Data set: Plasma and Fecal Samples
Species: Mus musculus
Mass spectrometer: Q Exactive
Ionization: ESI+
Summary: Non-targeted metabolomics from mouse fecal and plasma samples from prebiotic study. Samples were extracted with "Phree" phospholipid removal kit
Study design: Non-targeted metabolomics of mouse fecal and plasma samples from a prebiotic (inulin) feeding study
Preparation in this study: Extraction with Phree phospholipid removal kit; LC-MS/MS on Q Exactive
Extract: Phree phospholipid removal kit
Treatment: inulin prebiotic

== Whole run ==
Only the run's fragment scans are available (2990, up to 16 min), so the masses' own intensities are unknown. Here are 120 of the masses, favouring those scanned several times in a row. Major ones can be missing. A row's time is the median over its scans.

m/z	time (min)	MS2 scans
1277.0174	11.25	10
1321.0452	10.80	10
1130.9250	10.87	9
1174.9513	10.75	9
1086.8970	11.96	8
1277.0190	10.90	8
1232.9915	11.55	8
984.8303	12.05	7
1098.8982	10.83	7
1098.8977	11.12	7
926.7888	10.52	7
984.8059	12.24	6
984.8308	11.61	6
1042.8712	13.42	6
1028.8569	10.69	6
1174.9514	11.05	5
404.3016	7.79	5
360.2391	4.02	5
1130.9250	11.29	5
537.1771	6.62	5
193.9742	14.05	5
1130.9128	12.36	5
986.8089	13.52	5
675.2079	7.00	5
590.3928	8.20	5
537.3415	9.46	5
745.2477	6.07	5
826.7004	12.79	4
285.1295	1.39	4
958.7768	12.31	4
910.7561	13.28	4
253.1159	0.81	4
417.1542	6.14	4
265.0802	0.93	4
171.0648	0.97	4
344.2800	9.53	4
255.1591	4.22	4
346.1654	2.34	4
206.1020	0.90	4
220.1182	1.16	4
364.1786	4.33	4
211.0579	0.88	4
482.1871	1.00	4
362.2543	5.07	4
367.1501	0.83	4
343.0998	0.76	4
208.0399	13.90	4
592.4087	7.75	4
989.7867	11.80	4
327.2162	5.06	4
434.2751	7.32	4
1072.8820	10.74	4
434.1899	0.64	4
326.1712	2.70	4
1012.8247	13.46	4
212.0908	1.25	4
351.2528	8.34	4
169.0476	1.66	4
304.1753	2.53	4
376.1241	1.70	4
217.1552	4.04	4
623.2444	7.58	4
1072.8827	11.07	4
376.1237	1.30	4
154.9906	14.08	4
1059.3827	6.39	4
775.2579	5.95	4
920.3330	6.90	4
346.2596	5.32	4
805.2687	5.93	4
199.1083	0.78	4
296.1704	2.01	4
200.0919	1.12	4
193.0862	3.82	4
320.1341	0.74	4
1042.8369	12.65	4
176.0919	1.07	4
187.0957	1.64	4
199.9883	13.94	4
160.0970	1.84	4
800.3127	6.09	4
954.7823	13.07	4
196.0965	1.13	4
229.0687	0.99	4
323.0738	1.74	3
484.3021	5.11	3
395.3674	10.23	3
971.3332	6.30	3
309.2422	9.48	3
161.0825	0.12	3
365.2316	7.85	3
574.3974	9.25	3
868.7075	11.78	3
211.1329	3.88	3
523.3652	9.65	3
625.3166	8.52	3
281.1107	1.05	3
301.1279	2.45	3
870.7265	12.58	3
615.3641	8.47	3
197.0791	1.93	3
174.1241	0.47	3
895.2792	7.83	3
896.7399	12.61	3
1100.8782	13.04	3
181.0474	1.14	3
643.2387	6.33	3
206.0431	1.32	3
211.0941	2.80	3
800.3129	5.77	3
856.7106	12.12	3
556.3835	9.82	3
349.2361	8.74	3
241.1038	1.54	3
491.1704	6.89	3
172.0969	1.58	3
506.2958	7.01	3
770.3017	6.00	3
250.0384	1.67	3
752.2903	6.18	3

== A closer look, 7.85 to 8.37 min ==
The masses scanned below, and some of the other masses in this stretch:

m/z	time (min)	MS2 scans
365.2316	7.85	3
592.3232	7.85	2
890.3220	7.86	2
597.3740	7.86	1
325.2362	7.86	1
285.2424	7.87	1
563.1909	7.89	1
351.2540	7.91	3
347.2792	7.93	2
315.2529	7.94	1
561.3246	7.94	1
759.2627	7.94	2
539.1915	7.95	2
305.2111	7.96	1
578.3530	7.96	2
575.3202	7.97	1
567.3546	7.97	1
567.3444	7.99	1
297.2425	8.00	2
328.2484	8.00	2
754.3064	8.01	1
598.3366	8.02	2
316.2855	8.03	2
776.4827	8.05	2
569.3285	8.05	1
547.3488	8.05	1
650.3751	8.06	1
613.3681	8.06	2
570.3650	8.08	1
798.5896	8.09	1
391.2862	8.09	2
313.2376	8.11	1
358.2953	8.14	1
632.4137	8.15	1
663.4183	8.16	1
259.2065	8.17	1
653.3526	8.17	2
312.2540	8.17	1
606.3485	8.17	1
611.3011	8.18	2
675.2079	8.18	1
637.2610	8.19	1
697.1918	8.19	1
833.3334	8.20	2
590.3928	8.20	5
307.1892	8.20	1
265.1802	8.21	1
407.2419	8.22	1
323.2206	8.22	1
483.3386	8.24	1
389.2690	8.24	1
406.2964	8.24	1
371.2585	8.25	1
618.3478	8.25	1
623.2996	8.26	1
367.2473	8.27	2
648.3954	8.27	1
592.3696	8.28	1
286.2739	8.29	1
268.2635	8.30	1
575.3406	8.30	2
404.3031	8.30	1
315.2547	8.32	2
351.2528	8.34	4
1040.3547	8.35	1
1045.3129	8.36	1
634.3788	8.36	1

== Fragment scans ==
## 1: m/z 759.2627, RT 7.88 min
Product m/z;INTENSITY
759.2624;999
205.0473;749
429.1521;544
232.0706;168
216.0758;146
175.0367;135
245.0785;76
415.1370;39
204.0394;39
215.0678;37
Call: Ranked ion formulas (unconfirmed): C34H48O17P+ 0.27; C39H44NaO14+ 0.16. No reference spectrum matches.

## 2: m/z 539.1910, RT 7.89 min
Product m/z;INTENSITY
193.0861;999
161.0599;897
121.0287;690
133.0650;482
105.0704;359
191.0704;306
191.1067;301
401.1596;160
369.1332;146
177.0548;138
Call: Ion formula C29H31O10+; adduct and structure open. (p = 0.98).
Fragment ions:
401.1596 C22H25O7+
369.1332 C21H21O6+
193.0861 C11H13O3+
191.1067 C12H15O2+
191.0704 C11H11O3+
177.0548 C10H9O3+
161.0599 C10H9O2+
133.0650 C9H9O+
121.0287 C7H5O2+
105.0704 C8H9+

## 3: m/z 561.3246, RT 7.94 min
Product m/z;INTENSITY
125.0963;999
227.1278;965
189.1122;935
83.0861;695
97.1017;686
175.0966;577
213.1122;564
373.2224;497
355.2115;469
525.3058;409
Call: Best ion formula, uncertain: C28H49O11+.
Fragment ions:
525.3058 C28H45O9+ (loss of 2 H2O)
373.2224 C19H33O7+
355.2115 C19H31O6+
227.1278 C12H19O4+
213.1122 C11H17O4+
189.1122 C9H17O4+
175.0966 C8H15O4+
125.0963 C8H13O+
97.1017 C7H13+
83.0861 C6H11+

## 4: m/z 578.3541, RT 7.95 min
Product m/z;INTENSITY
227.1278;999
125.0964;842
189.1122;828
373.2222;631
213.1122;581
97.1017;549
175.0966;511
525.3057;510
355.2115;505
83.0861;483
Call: Best ion formula, uncertain: C28H52NO11+.
Fragment ions:
525.3057 C28H45O9+ (loss of 2 H2O + NH3)
373.2222 C19H33O7+
355.2115 C19H31O6+
227.1278 C12H19O4+
213.1122 C11H17O4+
189.1122 C9H17O4+
175.0966 C8H15O4+
125.0964 C8H13O+
97.1017 C7H13+
83.0861 C6H11+

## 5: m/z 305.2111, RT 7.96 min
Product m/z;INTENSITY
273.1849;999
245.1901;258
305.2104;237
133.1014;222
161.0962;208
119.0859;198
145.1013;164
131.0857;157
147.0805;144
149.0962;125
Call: Ion formula C19H29O3+; adduct and structure open. (p = 1.00).
Fragment ions:
305.2104 C19H29O3+ precursor
273.1849 C18H25O2+ (loss of CH4O)
245.1901 C17H25O+ (loss of C2H4O2)
161.0962 C11H13O+
149.0962 C10H13O+
147.0805 C10H11O+
145.1013 C11H13+
133.1014 C10H13+
131.0857 C10H11+
119.0859 C9H11+

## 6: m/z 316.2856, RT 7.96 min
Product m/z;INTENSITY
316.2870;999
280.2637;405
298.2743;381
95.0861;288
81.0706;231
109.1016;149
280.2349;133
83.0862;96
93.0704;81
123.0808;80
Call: Ion C18H38NO3+, likely [M+H]+ of C18H37NO3; structure open. (p = 0.88).
Fragment ions:
316.2870 C18H38NO3+ precursor
298.2743 C18H36NO2+ (loss of H2O)
280.2637 C18H34NO+ (loss of 2 H2O)
123.0808 C8H11O+
109.1016 C8H13+
95.0861 C7H11+
93.0704 C7H9+
83.0862 C6H11+
81.0706 C6H9+

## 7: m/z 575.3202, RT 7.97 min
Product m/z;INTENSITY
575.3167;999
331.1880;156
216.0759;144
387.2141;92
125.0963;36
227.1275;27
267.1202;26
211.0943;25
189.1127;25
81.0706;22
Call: Small ions: 125.0963 C8H13O+, 81.0706 C6H9+. No confident formula. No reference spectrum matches.

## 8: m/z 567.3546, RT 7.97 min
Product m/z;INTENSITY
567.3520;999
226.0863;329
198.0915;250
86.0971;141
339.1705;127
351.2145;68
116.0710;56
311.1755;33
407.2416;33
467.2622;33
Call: Small ions: 116.0710 C5H10NO2+, 86.0971 C5H12N+. Often a marker: 86.0971 (leucine or isoleucine immonium); isomers are possible. No confident formula. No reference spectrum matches.

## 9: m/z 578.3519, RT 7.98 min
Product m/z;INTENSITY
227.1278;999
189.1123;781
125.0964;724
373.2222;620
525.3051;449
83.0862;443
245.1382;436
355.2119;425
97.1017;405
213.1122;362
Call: Best ion formula, uncertain: C28H52NO11+.
Fragment ions:
525.3051 C28H45O9+ (loss of 2 H2O + NH3)
373.2222 C19H33O7+
355.2119 C19H31O6+
245.1382 C12H21O5+
227.1278 C12H19O4+
213.1122 C11H17O4+
189.1123 C9H17O4+
125.0964 C8H13O+
97.1017 C7H13+
83.0862 C6H11+

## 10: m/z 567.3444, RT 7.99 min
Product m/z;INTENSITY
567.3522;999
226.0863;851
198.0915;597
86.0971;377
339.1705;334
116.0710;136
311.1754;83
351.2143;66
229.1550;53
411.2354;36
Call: Small ions: 116.0710 C5H10NO2+, 86.0971 C5H12N+. Often a marker: 86.0971 (leucine or isoleucine immonium); isomers are possible. No confident formula. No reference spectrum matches.

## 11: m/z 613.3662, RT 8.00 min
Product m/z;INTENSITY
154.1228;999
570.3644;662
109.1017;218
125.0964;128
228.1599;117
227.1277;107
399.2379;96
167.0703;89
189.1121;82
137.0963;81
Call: Small ions: 154.1228 C9H16NO+, 137.0963 C9H13O+, 125.0964 C8H13O+, 109.1017 C8H13+. No confident formula. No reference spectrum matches.

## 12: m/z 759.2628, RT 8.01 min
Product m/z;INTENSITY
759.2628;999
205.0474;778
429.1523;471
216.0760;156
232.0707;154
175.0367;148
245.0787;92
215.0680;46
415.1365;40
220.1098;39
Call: Ranked ion formulas (unconfirmed): C34H48O17P+ 0.23; C39H44NaO14+ 0.15. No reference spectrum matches.

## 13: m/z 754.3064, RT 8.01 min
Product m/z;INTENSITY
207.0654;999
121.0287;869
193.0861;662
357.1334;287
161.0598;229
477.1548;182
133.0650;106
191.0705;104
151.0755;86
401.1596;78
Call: Ranked ion formulas (unconfirmed): C39H48NO14+ 0.36. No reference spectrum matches.

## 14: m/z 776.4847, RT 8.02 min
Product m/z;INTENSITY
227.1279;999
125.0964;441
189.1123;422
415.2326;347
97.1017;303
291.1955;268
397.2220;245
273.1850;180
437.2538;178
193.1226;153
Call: Small ions: 125.0964 C8H13O+, 97.1017 C7H13+. No confident formula. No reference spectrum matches.

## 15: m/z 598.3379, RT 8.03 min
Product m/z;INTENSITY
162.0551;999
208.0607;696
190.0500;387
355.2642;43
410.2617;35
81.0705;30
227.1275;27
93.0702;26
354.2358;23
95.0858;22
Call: Ranked ion formulas (unconfirmed): C34H48NO8+ 0.79. Under C34H48NO8+: fragment formulas: 355.2642 C24H35O2+, 208.0607 C10H10NO4+, 190.0500 C10H8NO3+, 162.0551 C9H8NO2+. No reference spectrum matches.

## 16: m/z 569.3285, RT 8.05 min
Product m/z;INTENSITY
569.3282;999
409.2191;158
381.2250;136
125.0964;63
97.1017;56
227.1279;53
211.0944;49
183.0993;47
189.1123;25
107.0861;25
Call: Best ion formula, uncertain: C28H50NaO10+.
Fragment ions:
569.3282 C28H50NaO10+ precursor
409.2191 C20H34NaO7+
381.2250 C19H34NaO6+
227.1279 C12H19O4+
211.0944 C9H16NaO4+
189.1123 C9H17O4+
183.0993 C8H16NaO3+
125.0964 C8H13O+
107.0861 C8H11+
97.1017 C7H13+

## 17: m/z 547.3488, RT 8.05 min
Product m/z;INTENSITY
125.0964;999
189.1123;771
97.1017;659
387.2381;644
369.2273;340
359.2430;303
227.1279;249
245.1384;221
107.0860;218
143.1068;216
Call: Ion C28H51O10+, likely [M+H]+ of C28H50O10; structure open. (p = 0.84).
Fragment ions:
387.2381 C20H35O7+
369.2273 C20H33O6+
359.2430 C19H35O6+
245.1384 C12H21O5+
227.1279 C12H19O4+
189.1123 C9H17O4+
143.1068 C8H15O2+
125.0964 C8H13O+
107.0860 C8H11+
97.1017 C7H13+

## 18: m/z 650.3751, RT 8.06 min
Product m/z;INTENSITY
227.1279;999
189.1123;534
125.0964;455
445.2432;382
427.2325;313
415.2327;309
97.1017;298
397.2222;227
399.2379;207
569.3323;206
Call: Best ion formula, uncertain: C31H56NO13+.
Fragment ions:
569.3323 C30H49O10+
445.2432 C22H37O9+
427.2325 C22H35O8+
415.2327 C21H35O8+
399.2379 C21H35O7+
397.2222 C21H33O7+
227.1279 C12H19O4+
189.1123 C9H17O4+
125.0964 C8H13O+
97.1017 C7H13+

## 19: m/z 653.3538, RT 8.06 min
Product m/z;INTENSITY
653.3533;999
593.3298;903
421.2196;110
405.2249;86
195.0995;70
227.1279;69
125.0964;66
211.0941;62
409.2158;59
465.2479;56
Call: Small ions: 125.0964 C8H13O+. No confident formula. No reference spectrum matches.

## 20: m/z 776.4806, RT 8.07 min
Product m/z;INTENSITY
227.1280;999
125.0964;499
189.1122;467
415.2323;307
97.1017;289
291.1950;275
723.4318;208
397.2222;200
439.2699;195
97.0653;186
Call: Ion C39H70NO14+, likely [M+NH4]+ of C39H66O14; structure open. (p = 0.73).
Fragment ions:
723.4318 C39H63O12+ (loss of 2 H2O + NH3)
439.2699 C24H39O7+
415.2323 C21H35O8+
397.2222 C21H33O7+
291.1950 C18H27O3+
227.1280 C12H19O4+
189.1122 C9H17O4+
125.0964 C8H13O+
97.1017 C7H13+
97.0653 C6H9O+

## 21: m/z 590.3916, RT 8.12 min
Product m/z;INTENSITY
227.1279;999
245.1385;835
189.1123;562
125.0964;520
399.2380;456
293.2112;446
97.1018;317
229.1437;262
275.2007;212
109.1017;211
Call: Small ions: 125.0964 C8H13O+, 109.1017 C8H13+, 97.1018 C7H13+. Ranked ion formulas (unconfirmed): C30H56NO10+ 0.30. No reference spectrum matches.

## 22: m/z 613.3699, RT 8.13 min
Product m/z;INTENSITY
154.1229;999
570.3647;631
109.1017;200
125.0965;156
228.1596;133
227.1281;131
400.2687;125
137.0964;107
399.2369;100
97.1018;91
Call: Ion C31H53N2O10+, likely [M+H]+ of C31H52N2O10; structure open. (p = 0.76).
Fragment ions:
570.3647 C30H52NO9+ (loss of HNCO)
400.2687 C21H38NO6+
228.1596 C12H22NO3+
227.1281 C12H19O4+
154.1229 C9H16NO+
137.0964 C9H13O+
125.0965 C8H13O+
109.1017 C8H13+
97.1018 C7H13+

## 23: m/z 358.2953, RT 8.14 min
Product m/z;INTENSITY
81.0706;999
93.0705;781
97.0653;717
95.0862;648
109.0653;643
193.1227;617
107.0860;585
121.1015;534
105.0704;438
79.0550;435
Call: Ion formula C20H40NO4+; adduct and structure open. (p = 0.93).
Fragment ions:
193.1227 C12H17O2+
121.1015 C9H13+
109.0653 C7H9O+
107.0860 C8H11+
105.0704 C8H9+
97.0653 C6H9O+
95.0862 C7H11+
93.0705 C7H9+
81.0706 C6H9+
79.0550 C6H7+

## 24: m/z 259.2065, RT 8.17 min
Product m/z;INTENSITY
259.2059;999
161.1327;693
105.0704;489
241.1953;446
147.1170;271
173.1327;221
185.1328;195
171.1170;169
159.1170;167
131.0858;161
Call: Ion formula C18H27O+; adduct and structure open. (p = 1.00). Class: Fatty Acyls.
Fragment ions:
259.2059 C18H27O+ precursor
241.1953 C18H25+ (loss of H2O)
185.1328 C14H17+ (loss of C4H10O)
173.1327 C13H17+ (loss of C5H10O)
171.1170 C13H15+ (loss of C5H12O)
161.1327 C12H17+ (loss of C6H10O)
159.1170 C12H15+
147.1170 C11H15+
131.0858 C10H11+
105.0704 C8H9+

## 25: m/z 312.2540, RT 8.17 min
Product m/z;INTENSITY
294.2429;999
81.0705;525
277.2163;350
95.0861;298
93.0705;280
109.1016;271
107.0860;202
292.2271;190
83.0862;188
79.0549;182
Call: Ion formula C18H34NO3+; adduct and structure open. (p = 1.00).
Fragment ions:
294.2429 C18H32NO2+ (loss of H2O)
277.2163 C18H29O2+ (loss of H2O + NH3)
109.1016 C8H13+
107.0860 C8H11+
95.0861 C7H11+
93.0705 C7H9+
83.0862 C6H11+
81.0705 C6H9+
79.0549 C6H7+

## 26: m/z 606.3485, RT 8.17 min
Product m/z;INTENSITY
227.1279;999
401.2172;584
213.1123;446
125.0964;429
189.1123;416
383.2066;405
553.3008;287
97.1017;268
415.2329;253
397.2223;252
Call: Best ion formula, uncertain: C29H52NO12+.
Fragment ions:
553.3008 C29H45O10+ (loss of 2 H2O + NH3)
415.2329 C21H35O8+
401.2172 C20H33O8+
397.2223 C21H33O7+
383.2066 C20H31O7+
227.1279 C12H19O4+
213.1123 C11H17O4+
189.1123 C9H17O4+
125.0964 C8H13O+
97.1017 C7H13+

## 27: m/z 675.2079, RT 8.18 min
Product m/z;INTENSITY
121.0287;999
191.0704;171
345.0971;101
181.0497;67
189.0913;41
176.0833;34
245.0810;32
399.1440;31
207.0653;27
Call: Tentatively COc1cc(C(=O)C(COC(=O)c2ccc(O)cc2)Oc2c(OC)cc(C=CCOC(=O)c3ccc(O)cc3)cc2OC)cc(OC)c1O or a related isomer (C36H34O13, [M+H]+). (p = 0.51). Class: Organooxygen compounds. Another ion of the same compound would help confirm this.
Fragment ions:
345.0971 C18H17O7+
191.0704 C11H11O3+
189.0913 C12H13O2+
181.0497 C9H9O4+
121.0287 C7H5O2+

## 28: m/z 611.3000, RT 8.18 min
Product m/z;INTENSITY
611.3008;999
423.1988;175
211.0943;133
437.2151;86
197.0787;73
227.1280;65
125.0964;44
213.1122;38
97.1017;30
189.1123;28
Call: Small ions: 125.0964 C8H13O+, 97.1017 C7H13+. No confident formula. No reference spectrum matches.

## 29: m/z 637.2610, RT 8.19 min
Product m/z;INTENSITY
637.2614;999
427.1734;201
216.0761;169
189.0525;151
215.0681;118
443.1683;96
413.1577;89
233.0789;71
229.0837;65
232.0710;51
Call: Ion C33H42NaO11+, likely [M+Na]+ of C33H42O11; structure open. (p = 0.96).
Fragment ions:
637.2614 C33H42NaO11+ precursor
443.1683 C22H28NaO8+
427.1734 C22H28NaO7+
413.1577 C21H26NaO7+
233.0789 C11H14NaO4+
232.0710 C11H13NaO4+•
229.0837 C12H14NaO3+
216.0761 C11H13NaO3+•
215.0681 C11H12NaO3+
189.0525 C9H10NaO3+

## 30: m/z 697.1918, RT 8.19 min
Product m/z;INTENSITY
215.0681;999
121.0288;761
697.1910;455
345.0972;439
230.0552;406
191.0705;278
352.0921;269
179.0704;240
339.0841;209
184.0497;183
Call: Elutes with scan 27, and together they fit one molecule, C36H34O13, as [M+H]+ there and [M+Na]+ here. Tentatively COc1cc(C(=O)C(COC(=O)c2ccc(O)cc2)Oc2c(OC)cc(C=CCOC(=O)c3ccc(O)cc3)cc2OC)cc(OC)c1O or a related isomer (C36H34O13, [M+Na]+). (p = 0.52). Class: Organooxygen compounds.
Fragment ions:
697.1910 C36H34NaO13+ precursor
352.0921 C18H17NaO6+•
345.0972 C18H17O7+
339.0841 C17H16NaO6+
230.0552 C11H11NaO4+•
215.0681 C11H12NaO3+
191.0705 C11H11O3+
184.0497 C10H9NaO2+•
179.0704 C10H11O3+
121.0288 C7H5O2+
Ranked candidates for C36H34O13 [M+Na]+:
COc1cc(C(=O)C(COC(=O)c2ccc(O)cc2)Oc2c(OC)cc(C=CCOC(=O)c3ccc(O)cc3)cc2OC)cc(OC)c1O: 0.38
COc1ccc(C(=O)C(COC(=O)c2ccc(O)cc2)Oc2c(OC)cc(C=CCOC(=O)c3ccc(O)cc3)cc2OC)c(OC)c1O: 0.22
not listed: 0.40

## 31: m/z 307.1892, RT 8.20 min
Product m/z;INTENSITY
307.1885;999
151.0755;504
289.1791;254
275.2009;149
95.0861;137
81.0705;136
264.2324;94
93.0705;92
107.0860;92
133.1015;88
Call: Neutral losses: H2O to 289.1791. Small ions: 133.1015 C10H13+, 107.0860 C8H11+, 95.0861 C7H11+, 93.0705 C7H9+, 81.0705 C6H9+. No confident formula. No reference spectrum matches.

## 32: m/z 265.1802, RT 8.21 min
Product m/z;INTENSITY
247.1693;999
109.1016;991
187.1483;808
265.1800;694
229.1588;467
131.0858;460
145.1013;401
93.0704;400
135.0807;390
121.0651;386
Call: Ion formula C16H25O3+; adduct and structure open. (p = 1.00).
Fragment ions:
265.1800 C16H25O3+ precursor
247.1693 C16H23O2+ (loss of H2O)
229.1588 C16H21O+ (loss of 2 H2O)
187.1483 C14H19+ (loss of C2H6O3)
145.1013 C11H13+
135.0807 C9H11O+
131.0858 C10H11+
121.0651 C8H9O+
109.1016 C8H13+
93.0704 C7H9+

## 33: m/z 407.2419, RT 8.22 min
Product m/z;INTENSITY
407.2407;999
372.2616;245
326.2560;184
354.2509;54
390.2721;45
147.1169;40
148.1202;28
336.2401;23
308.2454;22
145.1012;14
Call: Small ions: 147.1169 C11H15+, 145.1012 C11H13+. No confident formula. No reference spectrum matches.

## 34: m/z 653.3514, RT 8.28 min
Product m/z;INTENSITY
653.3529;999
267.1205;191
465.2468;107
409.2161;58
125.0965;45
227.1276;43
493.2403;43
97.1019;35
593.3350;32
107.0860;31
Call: Best ion formula, uncertain: C32H54NaO12+. (p = 0.59).
Fragment ions:
653.3529 C32H54NaO12+ precursor
593.3350 C32H49O10+
493.2403 C24H38NaO9+
465.2468 C23H38NaO8+
267.1205 C12H20NaO5+
227.1276 C12H19O4+
125.0965 C8H13O+
107.0860 C8H11+
97.1019 C7H13+

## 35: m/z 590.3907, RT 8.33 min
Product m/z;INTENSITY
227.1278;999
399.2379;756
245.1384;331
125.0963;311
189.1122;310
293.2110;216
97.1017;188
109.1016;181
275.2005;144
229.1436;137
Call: Ranked ion formulas (unconfirmed): C30H56NO10+ 0.77. Under C30H56NO10+: fragment formulas: 399.2379 C21H35O7+, 293.2110 C18H29O3+, 275.2005 C18H27O2+, 245.1384 C12H21O5+, 229.1436 C12H21O4+, 227.1278 C12H19O4+, 189.1122 C9H17O4+, 125.0963 C8H13O+, 109.1016 C8H13+, 97.1017 C7H13+. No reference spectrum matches.

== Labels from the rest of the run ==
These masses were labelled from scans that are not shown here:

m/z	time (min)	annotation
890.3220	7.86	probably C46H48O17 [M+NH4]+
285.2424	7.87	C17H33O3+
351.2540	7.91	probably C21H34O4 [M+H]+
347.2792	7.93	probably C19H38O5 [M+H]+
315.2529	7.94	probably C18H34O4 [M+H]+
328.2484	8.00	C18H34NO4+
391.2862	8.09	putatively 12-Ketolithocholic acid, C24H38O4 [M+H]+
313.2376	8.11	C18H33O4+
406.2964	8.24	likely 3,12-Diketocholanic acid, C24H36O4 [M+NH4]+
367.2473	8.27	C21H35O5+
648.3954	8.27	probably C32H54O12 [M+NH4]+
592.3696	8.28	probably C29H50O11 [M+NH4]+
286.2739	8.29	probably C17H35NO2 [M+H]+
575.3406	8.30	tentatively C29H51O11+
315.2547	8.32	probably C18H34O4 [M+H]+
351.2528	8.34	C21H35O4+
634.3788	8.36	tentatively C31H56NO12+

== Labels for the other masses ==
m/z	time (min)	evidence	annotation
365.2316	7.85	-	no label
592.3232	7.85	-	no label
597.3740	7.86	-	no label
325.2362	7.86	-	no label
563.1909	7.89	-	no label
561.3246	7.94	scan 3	tentatively C28H49O11+
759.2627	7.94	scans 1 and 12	no label
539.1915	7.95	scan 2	C29H31O10+
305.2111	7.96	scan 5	C19H29O3+
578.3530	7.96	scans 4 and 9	tentatively C28H52NO11+
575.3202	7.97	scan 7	no label
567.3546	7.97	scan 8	no label
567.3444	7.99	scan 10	no label
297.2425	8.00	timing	probably [M+H-H2O]+ of the molecule that gives 315.2529 (C18H34O4)
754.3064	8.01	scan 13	no label
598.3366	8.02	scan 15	no label
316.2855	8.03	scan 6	probably C18H37NO3 [M+H]+
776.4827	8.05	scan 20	probably C39H66O14 [M+NH4]+
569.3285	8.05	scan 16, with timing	probably [M+Na]+ of the molecule that gives 547.3488 (C28H50O10)
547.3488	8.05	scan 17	probably C28H50O10 [M+H]+
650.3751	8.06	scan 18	tentatively C31H56NO13+
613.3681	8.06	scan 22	probably C31H52N2O10 [M+H]+
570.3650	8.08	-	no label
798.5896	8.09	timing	probably [2M+NH4]+ of the molecule that gives 391.2862 (putatively 12-Ketolithocholic acid)
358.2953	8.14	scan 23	C20H40NO4+
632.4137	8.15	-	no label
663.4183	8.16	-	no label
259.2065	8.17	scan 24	C18H27O+
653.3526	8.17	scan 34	tentatively C32H54NaO12+
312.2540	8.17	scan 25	C18H34NO3+
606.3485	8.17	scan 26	tentatively C29H52NO12+
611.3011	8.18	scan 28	no label
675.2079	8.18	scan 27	tentatively COc1cc(C(=O)C(COC(=O)c2ccc(O)cc2)Oc2c(OC)cc(C=CCOC(=O)c3ccc(O)cc3)cc2OC)cc(OC)c1O or an isomer, C36H34O13 [M+H]+
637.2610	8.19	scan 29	probably C33H42O11 [M+Na]+
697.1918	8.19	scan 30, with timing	probably [M+Na]+ of the molecule that gives 675.2079 (C36H34O13)
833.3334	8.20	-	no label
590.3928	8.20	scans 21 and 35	no label
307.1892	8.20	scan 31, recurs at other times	no label (perhaps background, or a peak's tail)
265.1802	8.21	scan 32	C16H25O3+
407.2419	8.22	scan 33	no label
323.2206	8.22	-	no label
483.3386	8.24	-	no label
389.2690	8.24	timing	probably [M+H]+ of the molecule that gives 406.2964 (likely 3,12-Diketocholanic acid)
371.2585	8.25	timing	probably [M+H-H2O]+ of the molecule that gives 406.2964 (likely 3,12-Diketocholanic acid)
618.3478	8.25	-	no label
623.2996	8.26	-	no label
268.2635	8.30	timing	probably [M+H-H2O]+ of the molecule that gives 286.2739 (C17H35NO2)
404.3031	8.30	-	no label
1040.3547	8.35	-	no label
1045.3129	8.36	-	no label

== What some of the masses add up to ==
- At 7.94 min, 2 masses probably come from one molecule, C18H34O4: 315.2529 [M+H]+ and 297.2425 [M+H-H2O]+.
- At 8.05 min, 2 masses probably come from one molecule, C28H50O10: 547.3488 [M+H]+ and 569.3285 [M+Na]+.
- At 8.09 min, 2 masses probably come from one molecule, putatively 12-Ketolithocholic acid (C24H38O4): 391.2862 [M+H]+ and 798.5896 [2M+NH4]+.
- At 8.18 min, 2 masses probably come from one molecule, tentatively COc1cc(C(=O)C(COC(=O)c2ccc(O)cc2)Oc2c(OC)cc(C=CCOC(=O)c3ccc(O)cc3)cc2OC)cc(OC)c1O or an isomer (C36H34O13): 675.2079 [M+H]+ and 697.1918 [M+Na]+.
- At 8.24 min, 3 masses probably come from one molecule, likely 3,12-Diketocholanic acid (C24H36O4): 406.2964 [M+NH4]+, 389.2690 [M+H]+ and 371.2585 [M+H-H2O]+.
- At 8.29 min, 2 masses probably come from one molecule, C17H35NO2: 286.2739 [M+H]+ and 268.2635 [M+H-H2O]+.